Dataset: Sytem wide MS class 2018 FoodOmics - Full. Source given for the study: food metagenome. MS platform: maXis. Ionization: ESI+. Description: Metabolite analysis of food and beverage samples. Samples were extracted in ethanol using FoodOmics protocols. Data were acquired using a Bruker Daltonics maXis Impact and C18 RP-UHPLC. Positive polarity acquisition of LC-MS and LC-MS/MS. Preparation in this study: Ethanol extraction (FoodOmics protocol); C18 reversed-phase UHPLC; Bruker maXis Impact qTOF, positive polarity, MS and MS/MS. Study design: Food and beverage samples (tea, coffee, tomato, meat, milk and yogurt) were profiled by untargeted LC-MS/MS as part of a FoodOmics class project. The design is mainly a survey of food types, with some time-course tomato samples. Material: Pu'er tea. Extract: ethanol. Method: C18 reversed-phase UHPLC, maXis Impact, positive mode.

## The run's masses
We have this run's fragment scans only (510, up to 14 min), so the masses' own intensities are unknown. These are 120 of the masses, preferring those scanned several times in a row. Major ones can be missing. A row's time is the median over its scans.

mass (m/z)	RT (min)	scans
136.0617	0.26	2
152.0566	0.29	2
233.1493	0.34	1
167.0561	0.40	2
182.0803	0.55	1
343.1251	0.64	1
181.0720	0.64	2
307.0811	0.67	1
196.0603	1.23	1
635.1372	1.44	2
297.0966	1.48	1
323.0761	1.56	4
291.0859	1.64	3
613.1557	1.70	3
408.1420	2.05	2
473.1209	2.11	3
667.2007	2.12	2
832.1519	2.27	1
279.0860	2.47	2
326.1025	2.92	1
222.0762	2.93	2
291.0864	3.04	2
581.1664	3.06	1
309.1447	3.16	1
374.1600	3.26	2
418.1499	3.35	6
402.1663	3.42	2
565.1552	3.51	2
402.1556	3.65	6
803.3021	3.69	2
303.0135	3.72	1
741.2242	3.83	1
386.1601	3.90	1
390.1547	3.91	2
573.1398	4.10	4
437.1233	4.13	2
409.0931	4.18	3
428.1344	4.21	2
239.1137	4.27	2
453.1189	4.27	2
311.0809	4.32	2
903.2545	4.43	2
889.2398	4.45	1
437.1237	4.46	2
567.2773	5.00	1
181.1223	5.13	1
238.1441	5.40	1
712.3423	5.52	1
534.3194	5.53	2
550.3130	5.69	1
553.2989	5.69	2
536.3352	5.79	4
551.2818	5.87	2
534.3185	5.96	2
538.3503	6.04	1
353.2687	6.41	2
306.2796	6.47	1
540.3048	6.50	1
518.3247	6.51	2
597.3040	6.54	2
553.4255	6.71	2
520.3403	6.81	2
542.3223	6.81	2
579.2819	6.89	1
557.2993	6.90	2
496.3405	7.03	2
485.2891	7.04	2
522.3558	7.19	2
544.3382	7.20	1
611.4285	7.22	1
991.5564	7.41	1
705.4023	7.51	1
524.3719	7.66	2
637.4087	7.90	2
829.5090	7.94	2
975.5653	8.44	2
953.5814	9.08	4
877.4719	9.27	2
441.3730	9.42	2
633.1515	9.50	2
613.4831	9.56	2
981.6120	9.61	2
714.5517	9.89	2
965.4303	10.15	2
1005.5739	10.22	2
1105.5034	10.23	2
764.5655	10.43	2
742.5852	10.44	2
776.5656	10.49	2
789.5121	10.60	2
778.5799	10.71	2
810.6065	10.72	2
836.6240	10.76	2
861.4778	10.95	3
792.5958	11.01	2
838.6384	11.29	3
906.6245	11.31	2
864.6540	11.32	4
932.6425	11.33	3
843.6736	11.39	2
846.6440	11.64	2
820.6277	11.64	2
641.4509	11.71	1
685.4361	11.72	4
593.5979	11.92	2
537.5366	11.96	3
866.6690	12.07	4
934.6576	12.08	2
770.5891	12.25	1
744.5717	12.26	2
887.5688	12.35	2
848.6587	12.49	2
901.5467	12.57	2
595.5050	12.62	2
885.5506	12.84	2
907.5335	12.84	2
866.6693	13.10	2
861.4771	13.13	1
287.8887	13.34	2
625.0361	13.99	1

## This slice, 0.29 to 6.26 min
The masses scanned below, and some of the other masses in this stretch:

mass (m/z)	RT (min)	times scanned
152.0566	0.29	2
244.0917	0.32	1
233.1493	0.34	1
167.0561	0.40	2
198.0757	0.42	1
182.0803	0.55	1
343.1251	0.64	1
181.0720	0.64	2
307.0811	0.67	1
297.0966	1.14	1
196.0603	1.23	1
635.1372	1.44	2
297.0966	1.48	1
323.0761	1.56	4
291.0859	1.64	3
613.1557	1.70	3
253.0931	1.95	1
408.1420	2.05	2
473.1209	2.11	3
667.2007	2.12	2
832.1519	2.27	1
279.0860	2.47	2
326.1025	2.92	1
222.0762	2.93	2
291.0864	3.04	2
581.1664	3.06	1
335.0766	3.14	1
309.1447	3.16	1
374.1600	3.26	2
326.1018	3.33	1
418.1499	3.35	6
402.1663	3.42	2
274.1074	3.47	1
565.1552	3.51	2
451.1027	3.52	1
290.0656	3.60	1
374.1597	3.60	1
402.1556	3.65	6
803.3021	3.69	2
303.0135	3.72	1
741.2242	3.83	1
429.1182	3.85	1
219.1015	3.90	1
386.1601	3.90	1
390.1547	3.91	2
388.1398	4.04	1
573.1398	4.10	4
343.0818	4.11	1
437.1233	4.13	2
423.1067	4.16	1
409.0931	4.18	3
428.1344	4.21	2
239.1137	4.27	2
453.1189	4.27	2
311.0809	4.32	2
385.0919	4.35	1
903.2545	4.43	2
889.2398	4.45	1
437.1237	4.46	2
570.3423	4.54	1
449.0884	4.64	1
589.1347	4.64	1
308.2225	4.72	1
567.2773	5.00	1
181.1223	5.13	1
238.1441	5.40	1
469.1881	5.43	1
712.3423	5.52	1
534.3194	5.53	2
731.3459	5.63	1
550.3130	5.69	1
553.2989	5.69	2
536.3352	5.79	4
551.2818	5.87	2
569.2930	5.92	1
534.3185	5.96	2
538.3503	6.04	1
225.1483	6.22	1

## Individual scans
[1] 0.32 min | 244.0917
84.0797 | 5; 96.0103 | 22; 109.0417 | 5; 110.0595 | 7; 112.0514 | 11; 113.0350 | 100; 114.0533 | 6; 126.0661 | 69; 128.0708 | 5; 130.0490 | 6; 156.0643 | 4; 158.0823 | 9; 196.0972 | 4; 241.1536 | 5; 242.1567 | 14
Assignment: Fragments with one fitting formula: 126.0661 C5H8N3O+, 113.0350 C4H5N2O2+.

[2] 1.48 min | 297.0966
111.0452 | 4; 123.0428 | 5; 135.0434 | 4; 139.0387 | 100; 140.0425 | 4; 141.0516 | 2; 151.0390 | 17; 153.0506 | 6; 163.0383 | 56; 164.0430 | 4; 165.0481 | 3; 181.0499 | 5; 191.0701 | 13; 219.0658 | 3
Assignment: C14H17O7+; most likely C14H16O7 as [M+H]+. No structure assigned.
Peak assignments:
m/z 191.0701 C11H11O3+
m/z 181.0499 C9H9O4+
m/z 163.0383 C9H7O3+
m/z 151.0390 C8H7O3+
m/z 139.0387 C7H7O3+
Chance of each structure for C14H16O7 [M+H]+:
CC(=O)C(CC(=O)O)C1Oc2cc(O)cc(O)c2CC1O, p=0.14
none of these, p=0.86

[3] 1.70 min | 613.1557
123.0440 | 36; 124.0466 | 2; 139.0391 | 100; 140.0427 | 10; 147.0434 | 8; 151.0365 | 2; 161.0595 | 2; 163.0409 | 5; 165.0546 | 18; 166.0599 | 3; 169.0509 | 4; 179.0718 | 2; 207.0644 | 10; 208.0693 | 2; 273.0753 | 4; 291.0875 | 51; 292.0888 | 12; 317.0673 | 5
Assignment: Ion formula C30H29O14+; adduct and structure open.
Peak assignments:
m/z 273.0753 C15H13O5+
m/z 207.0644 C11H11O4+
m/z 165.0546 C9H9O3+
m/z 147.0434 C9H7O2+
m/z 139.0391 C7H7O3+
m/z 123.0440 C7H7O2+

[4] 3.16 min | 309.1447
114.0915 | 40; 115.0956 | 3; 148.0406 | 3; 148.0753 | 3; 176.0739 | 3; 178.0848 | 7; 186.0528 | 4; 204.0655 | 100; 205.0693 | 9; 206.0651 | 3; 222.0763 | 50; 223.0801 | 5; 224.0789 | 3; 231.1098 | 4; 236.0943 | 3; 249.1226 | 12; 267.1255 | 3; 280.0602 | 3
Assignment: C15H21N2O5+; most likely C15H20N2O5 as [M+H]+. No structure assigned. Likely class: Benzene and substituted derivatives.
Peak assignments:
m/z 249.1226 C13H17N2O3+ loss of C2H4O2
m/z 222.0763 C11H12NO4+ loss of C4H9NO
m/z 204.0655 C11H10NO3+
m/z 114.0915 C6H12NO+

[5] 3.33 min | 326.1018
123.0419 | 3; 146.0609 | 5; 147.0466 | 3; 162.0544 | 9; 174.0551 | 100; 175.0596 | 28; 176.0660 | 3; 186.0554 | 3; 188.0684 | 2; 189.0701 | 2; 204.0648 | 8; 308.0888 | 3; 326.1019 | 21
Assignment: C18H16NO5+; most likely C18H15NO5 as [M+H]+. No structure assigned.
Peak assignments:
m/z 326.1019 C18H16NO5+ (precursor)
m/z 204.0648 C11H10NO3+
m/z 174.0551 C10H8NO2+
m/z 162.0544 C9H8NO2+
m/z 146.0609 C9H8NO+

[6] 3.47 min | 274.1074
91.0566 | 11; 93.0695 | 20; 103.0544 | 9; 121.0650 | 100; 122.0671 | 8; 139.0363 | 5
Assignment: Ion formula C15H16NO4+; adduct and structure open.
Peak assignments:
m/z 121.0650 C8H9O+
m/z 103.0544 C8H7+
m/z 93.0695 C7H9+

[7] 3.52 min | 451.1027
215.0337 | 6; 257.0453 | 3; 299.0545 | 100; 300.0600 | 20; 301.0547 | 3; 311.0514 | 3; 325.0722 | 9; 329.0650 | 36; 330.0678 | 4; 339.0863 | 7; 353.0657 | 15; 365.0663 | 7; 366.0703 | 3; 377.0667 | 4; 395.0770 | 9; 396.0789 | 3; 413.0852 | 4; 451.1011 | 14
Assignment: Ion formula probably C24H19O9+.
Peak assignments:
m/z 451.1011 C24H19O9+ (precursor)
m/z 395.0770 C21H15O8+ loss of C3H4O
m/z 365.0663 C20H13O7+ loss of C4H6O2
m/z 353.0657 C19H13O7+ loss of C5H6O2
m/z 339.0863 C19H15O6+
m/z 329.0650 C17H13O7+
m/z 299.0545 C16H11O6+
m/z 215.0337 C12H7O4+

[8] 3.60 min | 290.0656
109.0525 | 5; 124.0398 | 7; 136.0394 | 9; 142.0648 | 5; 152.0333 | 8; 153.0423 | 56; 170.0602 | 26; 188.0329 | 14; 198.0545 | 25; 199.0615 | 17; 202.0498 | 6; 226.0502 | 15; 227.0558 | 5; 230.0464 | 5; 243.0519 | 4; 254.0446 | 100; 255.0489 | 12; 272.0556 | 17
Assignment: C14H12NO6+; most likely C14H11NO6 as [M+H]+. No structure assigned.
Peak assignments:
m/z 272.0556 C14H10NO5+ loss of H2O
m/z 254.0446 C14H8NO4+ loss of 2 H2O
m/z 226.0502 C13H8NO3+ loss of CH2O2 + H2O
m/z 202.0498 C11H8NO3+ loss of C3H4O3
m/z 198.0545 C12H8NO2+ loss of C2H4O4
m/z 170.0602 C11H8NO+
m/z 153.0423 C7H7NO3+•
m/z 152.0333 C7H6NO3+
m/z 142.0648 C10H8N+
m/z 136.0394 C7H6NO2+
m/z 124.0398 C6H6NO2+
Chance of each structure for C14H11NO6 [M+H]+:
5-(3-carboxy-4-hydroxyanilino)-2-hydroxybenzoic acid, O=C(O)c1cc(Nc2ccc(O)c(C(=O)O)c2)ccc1O, p=0.18
none of these, p=0.82

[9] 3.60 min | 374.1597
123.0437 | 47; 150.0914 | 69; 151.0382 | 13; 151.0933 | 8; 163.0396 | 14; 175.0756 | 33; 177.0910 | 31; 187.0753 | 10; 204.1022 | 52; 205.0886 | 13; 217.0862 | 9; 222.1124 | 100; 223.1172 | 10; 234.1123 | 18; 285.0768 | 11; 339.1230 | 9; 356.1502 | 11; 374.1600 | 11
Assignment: C20H24NO6+; most likely C20H23NO6 as [M+H]+. No structure assigned.
Peak assignments:
m/z 374.1600 C20H24NO6+ (precursor)
m/z 356.1502 C20H22NO5+ loss of H2O
m/z 339.1230 C20H19O5+ loss of H2O + NH3
m/z 285.0768 C16H13O5+ loss of C4H11NO
m/z 234.1123 C13H16NO3+
m/z 222.1124 C12H16NO3+
m/z 217.0862 C13H13O3+
m/z 205.0886 C15H11N+•
m/z 204.1022 C12H14NO2+
m/z 187.0753 C12H11O2+
m/z 177.0910 C11H13O2+
m/z 175.0756 C11H11O2+
m/z 163.0396 C9H7O3+
m/z 151.0382 C8H7O3+
m/z 150.0914 C9H12NO+
m/z 123.0437 C7H7O2+
Chance of each structure for C20H23NO6 [M+H]+:
Oc1ccc(C2Oc3cc(O)c(C4CCCCN4)c(O)c3CC2O)cc1O (in silico), p=0.08
Oc1ccc(C2Oc3c(c(O)cc(O)c3C3CCCCN3)CC2O)cc1O (in silico), p=0.04
none of these, p=0.88

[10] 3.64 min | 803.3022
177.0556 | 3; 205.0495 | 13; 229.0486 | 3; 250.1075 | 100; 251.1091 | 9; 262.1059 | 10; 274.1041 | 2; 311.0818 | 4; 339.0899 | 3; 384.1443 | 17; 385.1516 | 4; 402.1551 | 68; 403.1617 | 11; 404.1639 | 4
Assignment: Ion formula C42H47N2O14+; adduct and structure open.
Peak assignments:
m/z 403.1617 C21H25NO7+•
m/z 402.1551 C21H24NO7+
m/z 384.1443 C21H22NO6+
m/z 250.1075 C13H16NO4+
m/z 205.0495 C11H9O4+

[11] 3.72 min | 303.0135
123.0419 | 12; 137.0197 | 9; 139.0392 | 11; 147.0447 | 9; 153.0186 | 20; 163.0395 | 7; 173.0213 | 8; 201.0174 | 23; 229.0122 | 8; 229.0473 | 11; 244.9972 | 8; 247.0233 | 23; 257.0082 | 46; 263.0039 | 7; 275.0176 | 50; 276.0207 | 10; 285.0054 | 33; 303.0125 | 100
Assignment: C14H7O8+; most likely C14H6O8 as [M+H]+. No structure assigned.

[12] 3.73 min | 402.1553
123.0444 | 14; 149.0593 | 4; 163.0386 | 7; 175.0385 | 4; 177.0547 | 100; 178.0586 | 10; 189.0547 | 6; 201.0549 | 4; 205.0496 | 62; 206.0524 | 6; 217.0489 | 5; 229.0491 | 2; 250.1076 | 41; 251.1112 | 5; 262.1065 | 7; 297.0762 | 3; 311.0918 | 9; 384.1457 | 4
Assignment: [M+H]+ of Puerins I-IV (C21H23NO7); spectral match. CCN1C(=O)CCC1c1c(O)cc(O)c2c1OC(c1ccc(O)c(O)c1)C(O)C2. Belongs to Flavonoids.
Peak assignments:
m/z 384.1457 C21H22NO6+ loss of H2O
m/z 311.0918 C18H15O5+ loss of C3H9NO2
m/z 262.1065 C14H16NO4+
m/z 250.1076 C13H16NO4+
m/z 205.0496 C11H9O4+
m/z 189.0547 C11H9O3+
m/z 177.0547 C10H9O3+
m/z 175.0385 C10H7O3+
m/z 163.0386 C9H7O3+
m/z 123.0444 C7H7O2+

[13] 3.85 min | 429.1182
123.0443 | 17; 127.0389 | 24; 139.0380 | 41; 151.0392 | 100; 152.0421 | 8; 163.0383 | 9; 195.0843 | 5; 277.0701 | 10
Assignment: C22H21O9+; most likely C22H20O9 as [M+H]+. No structure assigned.
Peak assignments:
m/z 277.0701 C14H13O6+
m/z 163.0383 C9H7O3+
m/z 151.0392 C8H7O3+
m/z 139.0380 C7H7O3+
m/z 127.0389 C6H7O3+
m/z 123.0443 C7H7O2+
Chance of each structure for C22H20O9 [M+H]+:
Oc1cc(O)c(Cc2c(O)cc(O)c3c2OC(c2ccc(O)c(O)c2)C(O)C3)c(O)c1, p=0.24
Catechin 3-O-(1-hydroxy-6-oxo-2-cyclohexene-1-carboxylate), O=C1CCC=CC1(O)C(=O)OC1Cc2c(O)cc(O)cc2OC1c1ccc(O)c(O)c1, p=0.07
none of these, p=0.69

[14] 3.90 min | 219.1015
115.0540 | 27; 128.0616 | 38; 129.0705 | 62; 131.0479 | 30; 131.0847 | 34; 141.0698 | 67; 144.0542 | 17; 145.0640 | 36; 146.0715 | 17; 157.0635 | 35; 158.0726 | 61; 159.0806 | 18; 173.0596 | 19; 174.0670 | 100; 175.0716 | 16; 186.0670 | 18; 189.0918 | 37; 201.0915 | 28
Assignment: Ion formula C13H15O3+; adduct and structure open.
Peak assignments:
m/z 201.0915 C13H13O2+ loss of H2O
m/z 189.0918 C12H13O2+ loss of CH2O
m/z 186.0670 C12H10O2+•
m/z 174.0670 C11H10O2+•
m/z 173.0596 C11H9O2+ loss of C2H6O
m/z 159.0806 C11H11O+ loss of C2H4O2
m/z 158.0726 C11H10O+•
m/z 145.0640 C10H9O+ loss of C3H6O2
m/z 141.0698 C11H9+ loss of C2H6O3
m/z 131.0847 C10H11+ loss of C3H4O3
m/z 129.0705 C10H9+ loss of C3H6O3
m/z 128.0616 C10H8+•
m/z 115.0540 C9H7+

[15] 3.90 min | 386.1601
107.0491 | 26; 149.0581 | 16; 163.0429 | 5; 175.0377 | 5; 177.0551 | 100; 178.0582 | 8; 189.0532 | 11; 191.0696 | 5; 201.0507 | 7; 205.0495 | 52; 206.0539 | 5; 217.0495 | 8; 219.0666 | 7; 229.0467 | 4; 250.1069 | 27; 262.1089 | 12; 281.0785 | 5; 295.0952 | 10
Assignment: C21H24NO6+; most likely C21H23NO6 as [M+H]+. No structure assigned. Likely class: Flavonoids.
Peak assignments:
m/z 250.1069 C13H16NO4+
m/z 217.0495 C12H9O4+
m/z 205.0495 C11H9O4+
m/z 191.0696 C11H11O3+
m/z 177.0551 C10H9O3+
m/z 107.0491 C7H7O+

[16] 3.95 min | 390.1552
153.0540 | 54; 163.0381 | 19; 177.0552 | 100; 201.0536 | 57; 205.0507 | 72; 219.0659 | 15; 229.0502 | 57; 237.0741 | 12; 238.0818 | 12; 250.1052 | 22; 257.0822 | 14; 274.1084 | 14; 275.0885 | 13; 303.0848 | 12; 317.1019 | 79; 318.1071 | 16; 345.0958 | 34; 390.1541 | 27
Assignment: Ion formula probably C20H24NO7+.
Peak assignments:
m/z 390.1541 C20H24NO7+ (precursor)
m/z 345.0958 C18H17O7+ loss of C2H7N
m/z 317.1019 C17H17O6+ loss of C3H7NO
m/z 274.1084 C15H16NO4+
m/z 229.0502 C13H9O4+
m/z 219.0659 C12H11O4+
m/z 201.0536 C12H9O3+
m/z 177.0552 C10H9O3+
m/z 163.0381 C9H7O3+
m/z 153.0540 C8H9O3+

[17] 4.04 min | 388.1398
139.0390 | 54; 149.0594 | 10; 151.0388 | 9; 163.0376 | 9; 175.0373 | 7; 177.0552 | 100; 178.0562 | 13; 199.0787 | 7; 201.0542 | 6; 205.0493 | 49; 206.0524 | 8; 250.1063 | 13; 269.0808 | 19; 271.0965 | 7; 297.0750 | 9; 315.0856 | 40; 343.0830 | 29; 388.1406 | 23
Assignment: Ion formula C20H22NO7+; adduct and structure open.
Peak assignments:
m/z 388.1406 C20H22NO7+ (precursor)
m/z 315.0856 C17H15O6+ loss of C3H7NO
m/z 297.0750 C17H13O5+ loss of C3H9NO2
m/z 271.0965 C16H15O4+
m/z 269.0808 C16H13O4+
m/z 205.0493 C11H9O4+
m/z 201.0542 C12H9O3+
m/z 177.0552 C10H9O3+
m/z 151.0388 C8H7O3+
m/z 149.0594 C9H9O2+
m/z 139.0390 C7H7O3+

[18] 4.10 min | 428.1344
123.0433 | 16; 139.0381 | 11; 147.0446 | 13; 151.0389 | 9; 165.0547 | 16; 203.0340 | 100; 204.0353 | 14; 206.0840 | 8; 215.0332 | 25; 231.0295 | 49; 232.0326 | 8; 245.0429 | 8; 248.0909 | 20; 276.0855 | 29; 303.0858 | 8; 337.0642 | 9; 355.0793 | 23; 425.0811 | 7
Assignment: C22H22NO8+; most likely C22H21NO8 as [M+H]+. No structure assigned.
Peak assignments:
m/z 303.0858 C16H15O6+
m/z 276.0855 C14H14NO5+
m/z 248.0909 C13H14NO4+
m/z 231.0295 C12H7O5+
m/z 215.0332 C12H7O4+
m/z 203.0340 C11H7O4+
m/z 165.0547 C9H9O3+
m/z 151.0389 C8H7O3+
m/z 147.0446 C9H7O2+
m/z 139.0381 C7H7O3+
m/z 123.0433 C7H7O2+

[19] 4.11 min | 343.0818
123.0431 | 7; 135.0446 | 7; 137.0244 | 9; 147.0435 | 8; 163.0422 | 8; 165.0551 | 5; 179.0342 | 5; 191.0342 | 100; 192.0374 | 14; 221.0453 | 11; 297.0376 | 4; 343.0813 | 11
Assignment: C18H15O7+; most likely C18H14O7 as [M+H]+. No structure assigned. Likely class: Flavonoids.
Peak assignments:
m/z 343.0813 C18H15O7+ (precursor)
m/z 221.0453 C11H9O5+
m/z 191.0342 C10H7O4+
m/z 179.0342 C9H7O4+
m/z 165.0551 C9H9O3+
m/z 147.0435 C9H7O2+
m/z 135.0446 C8H7O2+
m/z 123.0431 C7H7O2+
Chance of each structure for C18H14O7 [M+H]+:
O=c1ccc2c(O)cc3c(c2o1)CC(O)C(c1ccc(O)c(O)c1)O3, p=0.14
Phyllocoumarin, O=c1ccc2c3c(c(O)cc2o1)CC(O)C(c1ccc(O)c(O)c1)O3, p=0.10
none of these, p=0.76

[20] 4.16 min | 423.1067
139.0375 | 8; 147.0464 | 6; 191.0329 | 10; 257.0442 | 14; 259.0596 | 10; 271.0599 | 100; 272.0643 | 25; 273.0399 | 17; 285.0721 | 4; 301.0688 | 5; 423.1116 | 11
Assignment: C23H19O8+; most likely C23H18O8 as [M+H]+. No structure assigned.
Peak assignments:
m/z 423.1116 C23H19O8+ (precursor)
m/z 273.0399 C14H9O6+
m/z 271.0599 C15H11O5+
m/z 259.0596 C14H11O5+
m/z 257.0442 C14H9O5+
m/z 191.0329 C10H7O4+

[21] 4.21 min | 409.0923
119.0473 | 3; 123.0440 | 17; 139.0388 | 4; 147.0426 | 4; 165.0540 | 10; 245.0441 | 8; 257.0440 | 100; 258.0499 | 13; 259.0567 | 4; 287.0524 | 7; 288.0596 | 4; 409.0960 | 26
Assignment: C22H17O8+; most likely C22H16O8 as [M+H]+. No structure assigned. Likely class: Flavonoids.
Peak assignments:
m/z 409.0960 C22H17O8+ (precursor)
m/z 257.0440 C14H9O5+
m/z 245.0441 C13H9O5+
m/z 165.0540 C9H9O3+
m/z 139.0388 C7H7O3+
m/z 123.0440 C7H7O2+
Chance of each structure for C22H17O8 [M]+:
Oc1cc(O)c2cc3c4c(c(O)cc3[o+]c2c1)CC(O)C(c1ccc(O)c(O)c1)O4, p=0.14
none of these, p=0.86

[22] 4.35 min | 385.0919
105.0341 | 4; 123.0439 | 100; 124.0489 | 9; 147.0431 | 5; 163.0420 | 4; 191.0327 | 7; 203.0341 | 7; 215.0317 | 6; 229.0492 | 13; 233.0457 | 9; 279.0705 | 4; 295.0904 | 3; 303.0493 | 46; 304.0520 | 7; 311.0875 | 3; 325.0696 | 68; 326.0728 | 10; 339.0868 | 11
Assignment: Ion formula C20H17O8+; adduct and structure open.
Peak assignments:
m/z 339.0868 C19H15O6+ loss of CH2O2
m/z 325.0696 C18H13O6+ loss of C2H4O2
m/z 303.0493 C15H11O7+ loss of C5H6O
m/z 229.0492 C13H9O4+
m/z 203.0341 C11H7O4+
m/z 147.0431 C9H7O2+
m/z 123.0439 C7H7O2+

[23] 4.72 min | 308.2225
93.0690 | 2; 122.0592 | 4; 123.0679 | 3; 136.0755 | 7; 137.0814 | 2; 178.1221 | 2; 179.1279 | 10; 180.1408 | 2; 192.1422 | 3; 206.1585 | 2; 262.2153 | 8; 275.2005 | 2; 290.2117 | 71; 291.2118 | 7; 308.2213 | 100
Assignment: C18H30NO3+; most likely C18H29NO3 as [M+H]+. No structure assigned. Likely class: Pyridines and derivatives.
Peak assignments:
m/z 308.2213 C18H30NO3+ (precursor)
m/z 290.2117 C18H28NO2+ loss of H2O
m/z 136.0755 C8H10NO+
m/z 122.0592 C7H8NO+

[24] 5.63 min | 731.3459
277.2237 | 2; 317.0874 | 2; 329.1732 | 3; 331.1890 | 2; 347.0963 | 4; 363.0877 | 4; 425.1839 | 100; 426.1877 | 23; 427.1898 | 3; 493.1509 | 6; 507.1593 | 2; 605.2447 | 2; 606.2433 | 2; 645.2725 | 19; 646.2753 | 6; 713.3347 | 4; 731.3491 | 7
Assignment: Level 4: C38H44F2N8O5 | [M+H]+.
Peak assignments:
m/z 731.3491 C38H45F2N8O5+ (precursor)
m/z 645.2725 C33H35F2N8O4+ loss of C5H10O
m/z 493.1509 C28H21N4O5+

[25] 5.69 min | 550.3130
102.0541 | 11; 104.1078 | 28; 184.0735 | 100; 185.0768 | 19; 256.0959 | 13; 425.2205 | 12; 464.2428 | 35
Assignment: A weak lead: LPC 18:3;O2, C26H48NO9P, [M+H]+.
Peak assignments:
m/z 256.0959 C15H14NO3+
m/z 184.0735 C5H15NO4P+
m/z 104.1078 C5H14NO+
m/z 102.0541 C4H8NO2+

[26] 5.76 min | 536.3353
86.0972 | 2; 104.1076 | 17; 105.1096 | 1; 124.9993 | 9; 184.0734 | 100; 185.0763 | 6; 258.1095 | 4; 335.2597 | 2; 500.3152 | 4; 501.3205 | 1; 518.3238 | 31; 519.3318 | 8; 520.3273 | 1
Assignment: C26H51NO8P+; most likely C26H50NO8P as [M+H]+. No structure assigned. Likely class: Glycerophospholipids.
Peak assignments:
m/z 518.3238 C26H49NO7P+ loss of H2O
m/z 500.3152 C26H47NO6P+ loss of 2 H2O
m/z 258.1095 C8H21NO6P+
m/z 184.0734 C5H15NO4P+
m/z 124.9993 C2H6O4P+
m/z 104.1076 C5H14NO+

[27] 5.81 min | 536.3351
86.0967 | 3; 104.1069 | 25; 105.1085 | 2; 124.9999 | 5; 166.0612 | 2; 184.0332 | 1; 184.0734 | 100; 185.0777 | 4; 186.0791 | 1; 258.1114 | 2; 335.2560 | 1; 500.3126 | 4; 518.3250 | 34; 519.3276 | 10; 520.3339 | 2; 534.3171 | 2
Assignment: C26H51NO8P+; most likely C26H50NO8P as [M+H]+. No structure assigned. Likely class: Glycerophospholipids.
Peak assignments:
m/z 518.3250 C26H49NO7P+ loss of H2O
m/z 500.3126 C26H47NO6P+ loss of 2 H2O
m/z 184.0734 C5H15NO4P+
m/z 124.9999 C2H6O4P+
m/z 104.1069 C5H14NO+

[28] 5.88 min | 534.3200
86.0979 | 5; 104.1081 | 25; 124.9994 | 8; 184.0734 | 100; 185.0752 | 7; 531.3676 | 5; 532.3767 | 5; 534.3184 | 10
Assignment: A weak lead: PC 18:2, C26H48NO8P, [M+H]+. This scan alone may not settle the call.
Peak assignments:
m/z 534.3184 C26H49NO8P+ (precursor)
m/z 184.0734 C5H15NO4P+
m/z 124.9994 C2H6O4P+

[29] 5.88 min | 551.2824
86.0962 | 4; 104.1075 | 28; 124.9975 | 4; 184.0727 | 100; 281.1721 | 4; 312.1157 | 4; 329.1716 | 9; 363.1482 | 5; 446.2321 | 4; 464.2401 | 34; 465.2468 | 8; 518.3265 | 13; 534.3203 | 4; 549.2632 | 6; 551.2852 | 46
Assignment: Fragments with one fitting formula: 104.1075 C5H14NO+.

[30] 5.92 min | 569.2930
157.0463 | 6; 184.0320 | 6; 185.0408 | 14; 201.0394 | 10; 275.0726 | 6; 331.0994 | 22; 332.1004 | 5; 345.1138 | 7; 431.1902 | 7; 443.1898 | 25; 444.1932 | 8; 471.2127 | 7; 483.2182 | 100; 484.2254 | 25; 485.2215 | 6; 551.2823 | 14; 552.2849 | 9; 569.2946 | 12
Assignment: Level 4: C27H34F2N10O2 | [M+H]+.
Peak assignments:
m/z 569.2946 C27H35F2N10O2+ (precursor)
m/z 551.2823 C27H33F2N10O+ loss of H2O
m/z 483.2182 C22H25F2N10O+ loss of C5H10O
m/z 275.0726 C16H8FN4+
m/z 185.0408 C9H7F2O2+

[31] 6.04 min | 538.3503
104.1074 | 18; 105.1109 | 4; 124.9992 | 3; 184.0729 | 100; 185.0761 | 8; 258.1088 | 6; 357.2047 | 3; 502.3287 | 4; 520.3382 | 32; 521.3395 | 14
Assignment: C26H53NO8P+; most likely C26H52NO8P as [M+H]+. No structure assigned. Likely class: Glycerophospholipids.
Peak assignments:
m/z 520.3382 C26H51NO7P+ loss of H2O
m/z 184.0729 C5H15NO4P+
m/z 104.1074 C5H14NO+

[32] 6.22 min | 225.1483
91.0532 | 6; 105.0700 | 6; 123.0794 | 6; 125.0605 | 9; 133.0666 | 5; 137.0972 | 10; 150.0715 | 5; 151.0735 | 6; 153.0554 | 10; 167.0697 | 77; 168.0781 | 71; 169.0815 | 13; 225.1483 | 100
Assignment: C13H21O3+; most likely C13H20O3 as [M+H]+. No structure assigned. Likely class: Pyrans.
Peak assignments:
m/z 225.1483 C13H21O3+ (precursor)
m/z 168.0781 C9H12O3+•
m/z 167.0697 C9H11O3+ loss of C4H10
m/z 153.0554 C8H9O3+ loss of C5H12
m/z 125.0605 C7H9O2+
m/z 105.0700 C8H9+
Chance of each structure for C13H20O3 [M+H]+:
CCCCC(C)c1cc(OC)c(C)c(=O)o1 (in silico), p=0.07
6-butan-2-yl-4-hydroxy-3-(2-methylpropyl)pyran-2-one, CCC(C)c1cc(O)c(CC(C)C)c(=O)o1, p=0.06
CCCCC(C)c1oc(=O)c(C)c(O)c1C (in silico), p=0.04
none of these, p=0.83

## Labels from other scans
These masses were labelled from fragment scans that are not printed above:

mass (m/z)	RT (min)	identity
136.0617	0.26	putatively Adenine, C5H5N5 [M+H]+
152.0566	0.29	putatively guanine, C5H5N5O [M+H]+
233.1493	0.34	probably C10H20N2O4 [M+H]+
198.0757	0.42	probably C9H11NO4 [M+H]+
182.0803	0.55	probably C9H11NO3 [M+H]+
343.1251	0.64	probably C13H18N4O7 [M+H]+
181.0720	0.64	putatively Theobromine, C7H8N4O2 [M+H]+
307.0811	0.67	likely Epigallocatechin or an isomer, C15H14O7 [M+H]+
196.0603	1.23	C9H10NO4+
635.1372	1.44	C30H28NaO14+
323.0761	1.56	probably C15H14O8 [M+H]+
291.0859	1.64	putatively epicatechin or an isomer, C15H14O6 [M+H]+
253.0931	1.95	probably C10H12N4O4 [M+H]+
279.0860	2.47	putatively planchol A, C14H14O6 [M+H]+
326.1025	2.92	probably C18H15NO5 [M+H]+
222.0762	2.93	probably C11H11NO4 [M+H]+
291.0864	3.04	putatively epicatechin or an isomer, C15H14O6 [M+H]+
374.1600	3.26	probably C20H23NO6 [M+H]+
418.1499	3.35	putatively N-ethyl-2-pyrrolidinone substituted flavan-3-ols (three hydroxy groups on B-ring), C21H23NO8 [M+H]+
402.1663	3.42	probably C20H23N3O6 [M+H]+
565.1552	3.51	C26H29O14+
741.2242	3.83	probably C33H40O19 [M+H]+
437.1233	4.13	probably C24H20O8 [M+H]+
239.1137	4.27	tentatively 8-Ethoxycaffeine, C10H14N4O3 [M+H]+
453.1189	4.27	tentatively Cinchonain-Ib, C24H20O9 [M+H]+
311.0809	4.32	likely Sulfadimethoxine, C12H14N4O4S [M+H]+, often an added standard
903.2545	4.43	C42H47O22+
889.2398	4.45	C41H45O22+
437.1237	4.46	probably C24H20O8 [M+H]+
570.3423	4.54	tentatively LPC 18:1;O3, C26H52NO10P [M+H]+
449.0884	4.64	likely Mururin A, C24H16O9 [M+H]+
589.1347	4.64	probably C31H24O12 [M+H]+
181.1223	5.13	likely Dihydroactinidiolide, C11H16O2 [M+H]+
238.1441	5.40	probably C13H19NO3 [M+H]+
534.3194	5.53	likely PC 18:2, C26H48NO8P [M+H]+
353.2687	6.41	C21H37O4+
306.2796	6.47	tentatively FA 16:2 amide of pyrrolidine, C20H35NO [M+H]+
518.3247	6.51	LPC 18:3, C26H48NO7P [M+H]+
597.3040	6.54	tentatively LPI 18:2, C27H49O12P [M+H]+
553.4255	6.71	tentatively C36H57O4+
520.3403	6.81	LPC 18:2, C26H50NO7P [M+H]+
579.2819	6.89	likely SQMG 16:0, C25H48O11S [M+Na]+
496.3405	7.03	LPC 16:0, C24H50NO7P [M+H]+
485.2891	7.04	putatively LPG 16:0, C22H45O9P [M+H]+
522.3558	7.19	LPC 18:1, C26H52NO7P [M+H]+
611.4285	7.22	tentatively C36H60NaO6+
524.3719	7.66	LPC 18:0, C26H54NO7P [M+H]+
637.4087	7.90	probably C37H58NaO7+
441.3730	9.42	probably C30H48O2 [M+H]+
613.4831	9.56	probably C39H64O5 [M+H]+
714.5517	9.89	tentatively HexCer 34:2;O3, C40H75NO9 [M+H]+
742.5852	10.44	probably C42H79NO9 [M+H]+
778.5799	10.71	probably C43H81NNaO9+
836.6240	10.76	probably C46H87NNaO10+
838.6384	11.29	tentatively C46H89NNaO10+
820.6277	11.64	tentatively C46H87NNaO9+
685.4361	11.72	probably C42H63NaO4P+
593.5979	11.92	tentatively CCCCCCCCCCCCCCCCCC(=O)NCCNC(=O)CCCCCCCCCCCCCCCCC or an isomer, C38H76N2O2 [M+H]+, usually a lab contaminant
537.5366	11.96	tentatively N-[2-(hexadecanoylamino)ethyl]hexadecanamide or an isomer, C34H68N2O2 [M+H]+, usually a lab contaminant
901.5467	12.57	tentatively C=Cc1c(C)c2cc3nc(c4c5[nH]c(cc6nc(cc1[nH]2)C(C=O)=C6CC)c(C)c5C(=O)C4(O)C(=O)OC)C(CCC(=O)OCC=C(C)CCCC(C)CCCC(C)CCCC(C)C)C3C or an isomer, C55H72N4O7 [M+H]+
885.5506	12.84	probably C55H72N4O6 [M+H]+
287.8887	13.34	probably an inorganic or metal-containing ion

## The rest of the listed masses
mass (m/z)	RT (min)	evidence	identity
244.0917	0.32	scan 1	unlabelled
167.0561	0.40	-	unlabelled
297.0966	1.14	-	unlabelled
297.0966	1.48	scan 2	probably C14H16O7 [M+H]+
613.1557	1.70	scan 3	C30H29O14+
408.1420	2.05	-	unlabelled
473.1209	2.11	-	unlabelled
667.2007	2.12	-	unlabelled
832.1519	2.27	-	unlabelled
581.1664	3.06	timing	probably [2M+H]+ of the molecule that gives 291.0864 (putatively epicatechin or an isomer)
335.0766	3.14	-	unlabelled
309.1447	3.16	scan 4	probably C15H20N2O5 [M+H]+
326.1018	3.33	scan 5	probably C18H15NO5 [M+H]+
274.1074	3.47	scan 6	C15H16NO4+
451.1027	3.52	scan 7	tentatively C24H19O9+
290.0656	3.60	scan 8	probably C14H11NO6 [M+H]+
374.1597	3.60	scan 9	probably C20H23NO6 [M+H]+
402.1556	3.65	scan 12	putatively Puerins I-IV, C21H23NO7 [M+H]+
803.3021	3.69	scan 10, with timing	probably [2M+H]+ of the molecule that gives 402.1556 (putatively Puerins I-IV)
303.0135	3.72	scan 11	probably C14H6O8 [M+H]+
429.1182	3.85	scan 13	probably C22H20O9 [M+H]+
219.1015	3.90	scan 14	C13H15O3+
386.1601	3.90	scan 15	probably C21H23NO6 [M+H]+
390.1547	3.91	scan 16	tentatively C20H24NO7+
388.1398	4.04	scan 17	C20H22NO7+
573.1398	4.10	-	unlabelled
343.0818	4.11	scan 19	probably C18H14O7 [M+H]+
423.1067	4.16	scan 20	probably C23H18O8 [M+H]+
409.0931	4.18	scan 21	probably C22H16O8 [M+H]+
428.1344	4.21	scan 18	probably C22H21NO8 [M+H]+
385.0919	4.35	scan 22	C20H17O8+
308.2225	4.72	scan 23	probably C18H29NO3 [M+H]+
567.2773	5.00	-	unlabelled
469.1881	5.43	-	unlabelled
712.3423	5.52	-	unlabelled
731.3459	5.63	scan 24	probably C38H44F2N8O5 [M+H]+
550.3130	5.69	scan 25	tentatively LPC 18:3;O2, C26H48NO9P [M+H]+
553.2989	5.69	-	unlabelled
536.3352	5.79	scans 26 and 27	probably C26H50NO8P [M+H]+
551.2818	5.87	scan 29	unlabelled
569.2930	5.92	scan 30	probably C27H34F2N10O2 [M+H]+
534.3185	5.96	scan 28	tentatively PC 18:2, C26H48NO8P [M+H]+
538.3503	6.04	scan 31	probably C26H52NO8P [M+H]+
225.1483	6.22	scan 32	probably C13H20O3 [M+H]+
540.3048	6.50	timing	probably [M+Na]+ of the molecule that gives 518.3247 (LPC 18:3)
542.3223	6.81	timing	probably [M+Na]+ of the molecule that gives 520.3403 (LPC 18:2)
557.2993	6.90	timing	probably [M+H]+ of the molecule that gives 579.2819 (likely SQMG 16:0)
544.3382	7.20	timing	probably [M+Na]+ of the molecule that gives 522.3558 (LPC 18:1)
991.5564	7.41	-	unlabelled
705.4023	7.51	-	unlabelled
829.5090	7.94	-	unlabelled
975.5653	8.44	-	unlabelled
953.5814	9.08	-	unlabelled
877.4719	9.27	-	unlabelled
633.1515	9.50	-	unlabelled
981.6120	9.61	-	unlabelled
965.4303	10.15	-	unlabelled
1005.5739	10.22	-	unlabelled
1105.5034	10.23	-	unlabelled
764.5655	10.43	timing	probably [M+Na]+ of the molecule that gives 742.5852 (C42H79NO9)
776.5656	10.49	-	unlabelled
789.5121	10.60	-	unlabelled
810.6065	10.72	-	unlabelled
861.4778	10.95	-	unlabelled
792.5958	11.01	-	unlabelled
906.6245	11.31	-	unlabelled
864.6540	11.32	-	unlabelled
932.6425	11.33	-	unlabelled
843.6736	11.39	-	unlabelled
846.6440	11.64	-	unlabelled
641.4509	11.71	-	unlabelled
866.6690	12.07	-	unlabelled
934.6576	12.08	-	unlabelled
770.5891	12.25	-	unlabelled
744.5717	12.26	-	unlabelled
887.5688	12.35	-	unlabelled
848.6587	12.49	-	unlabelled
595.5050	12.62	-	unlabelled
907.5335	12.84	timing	probably [M+Na]+ of the molecule that gives 885.5506 (C55H72N4O6)
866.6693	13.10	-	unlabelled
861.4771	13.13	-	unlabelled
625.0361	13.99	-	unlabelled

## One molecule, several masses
- At 3.04 min, 2 masses probably come from one molecule, putatively epicatechin or an isomer (C15H14O6): 291.0864 [M+H]+ and 581.1664 [2M+H]+.
- At 3.65 min, 2 masses probably come from one molecule, putatively Puerins I-IV (C21H23NO7): 402.1556 [M+H]+ and 803.3021 [2M+H]+.
- At 6.51 min, 2 masses probably come from one molecule, LPC 18:3 (C26H48NO7P): 518.3247 [M+H]+ and 540.3048 [M+Na]+.
- At 6.81 min, 2 masses probably come from one molecule, LPC 18:2 (C26H50NO7P): 520.3403 [M+H]+ and 542.3223 [M+Na]+.
- At 6.89 min, 2 masses probably come from one molecule, likely SQMG 16:0 (C25H48O11S): 579.2819 [M+Na]+ and 557.2993 [M+H]+.
- At 7.19 min, 2 masses probably come from one molecule, LPC 18:1 (C26H52NO7P): 522.3558 [M+H]+ and 544.3382 [M+Na]+.
- At 10.44 min, 2 masses probably come from one molecule, C42H79NO9: 742.5852 [M+H]+ and 764.5655 [M+Na]+.
- At 12.84 min, 2 masses probably come from one molecule, C55H72N4O6: 885.5506 [M+H]+ and 907.5335 [M+Na]+.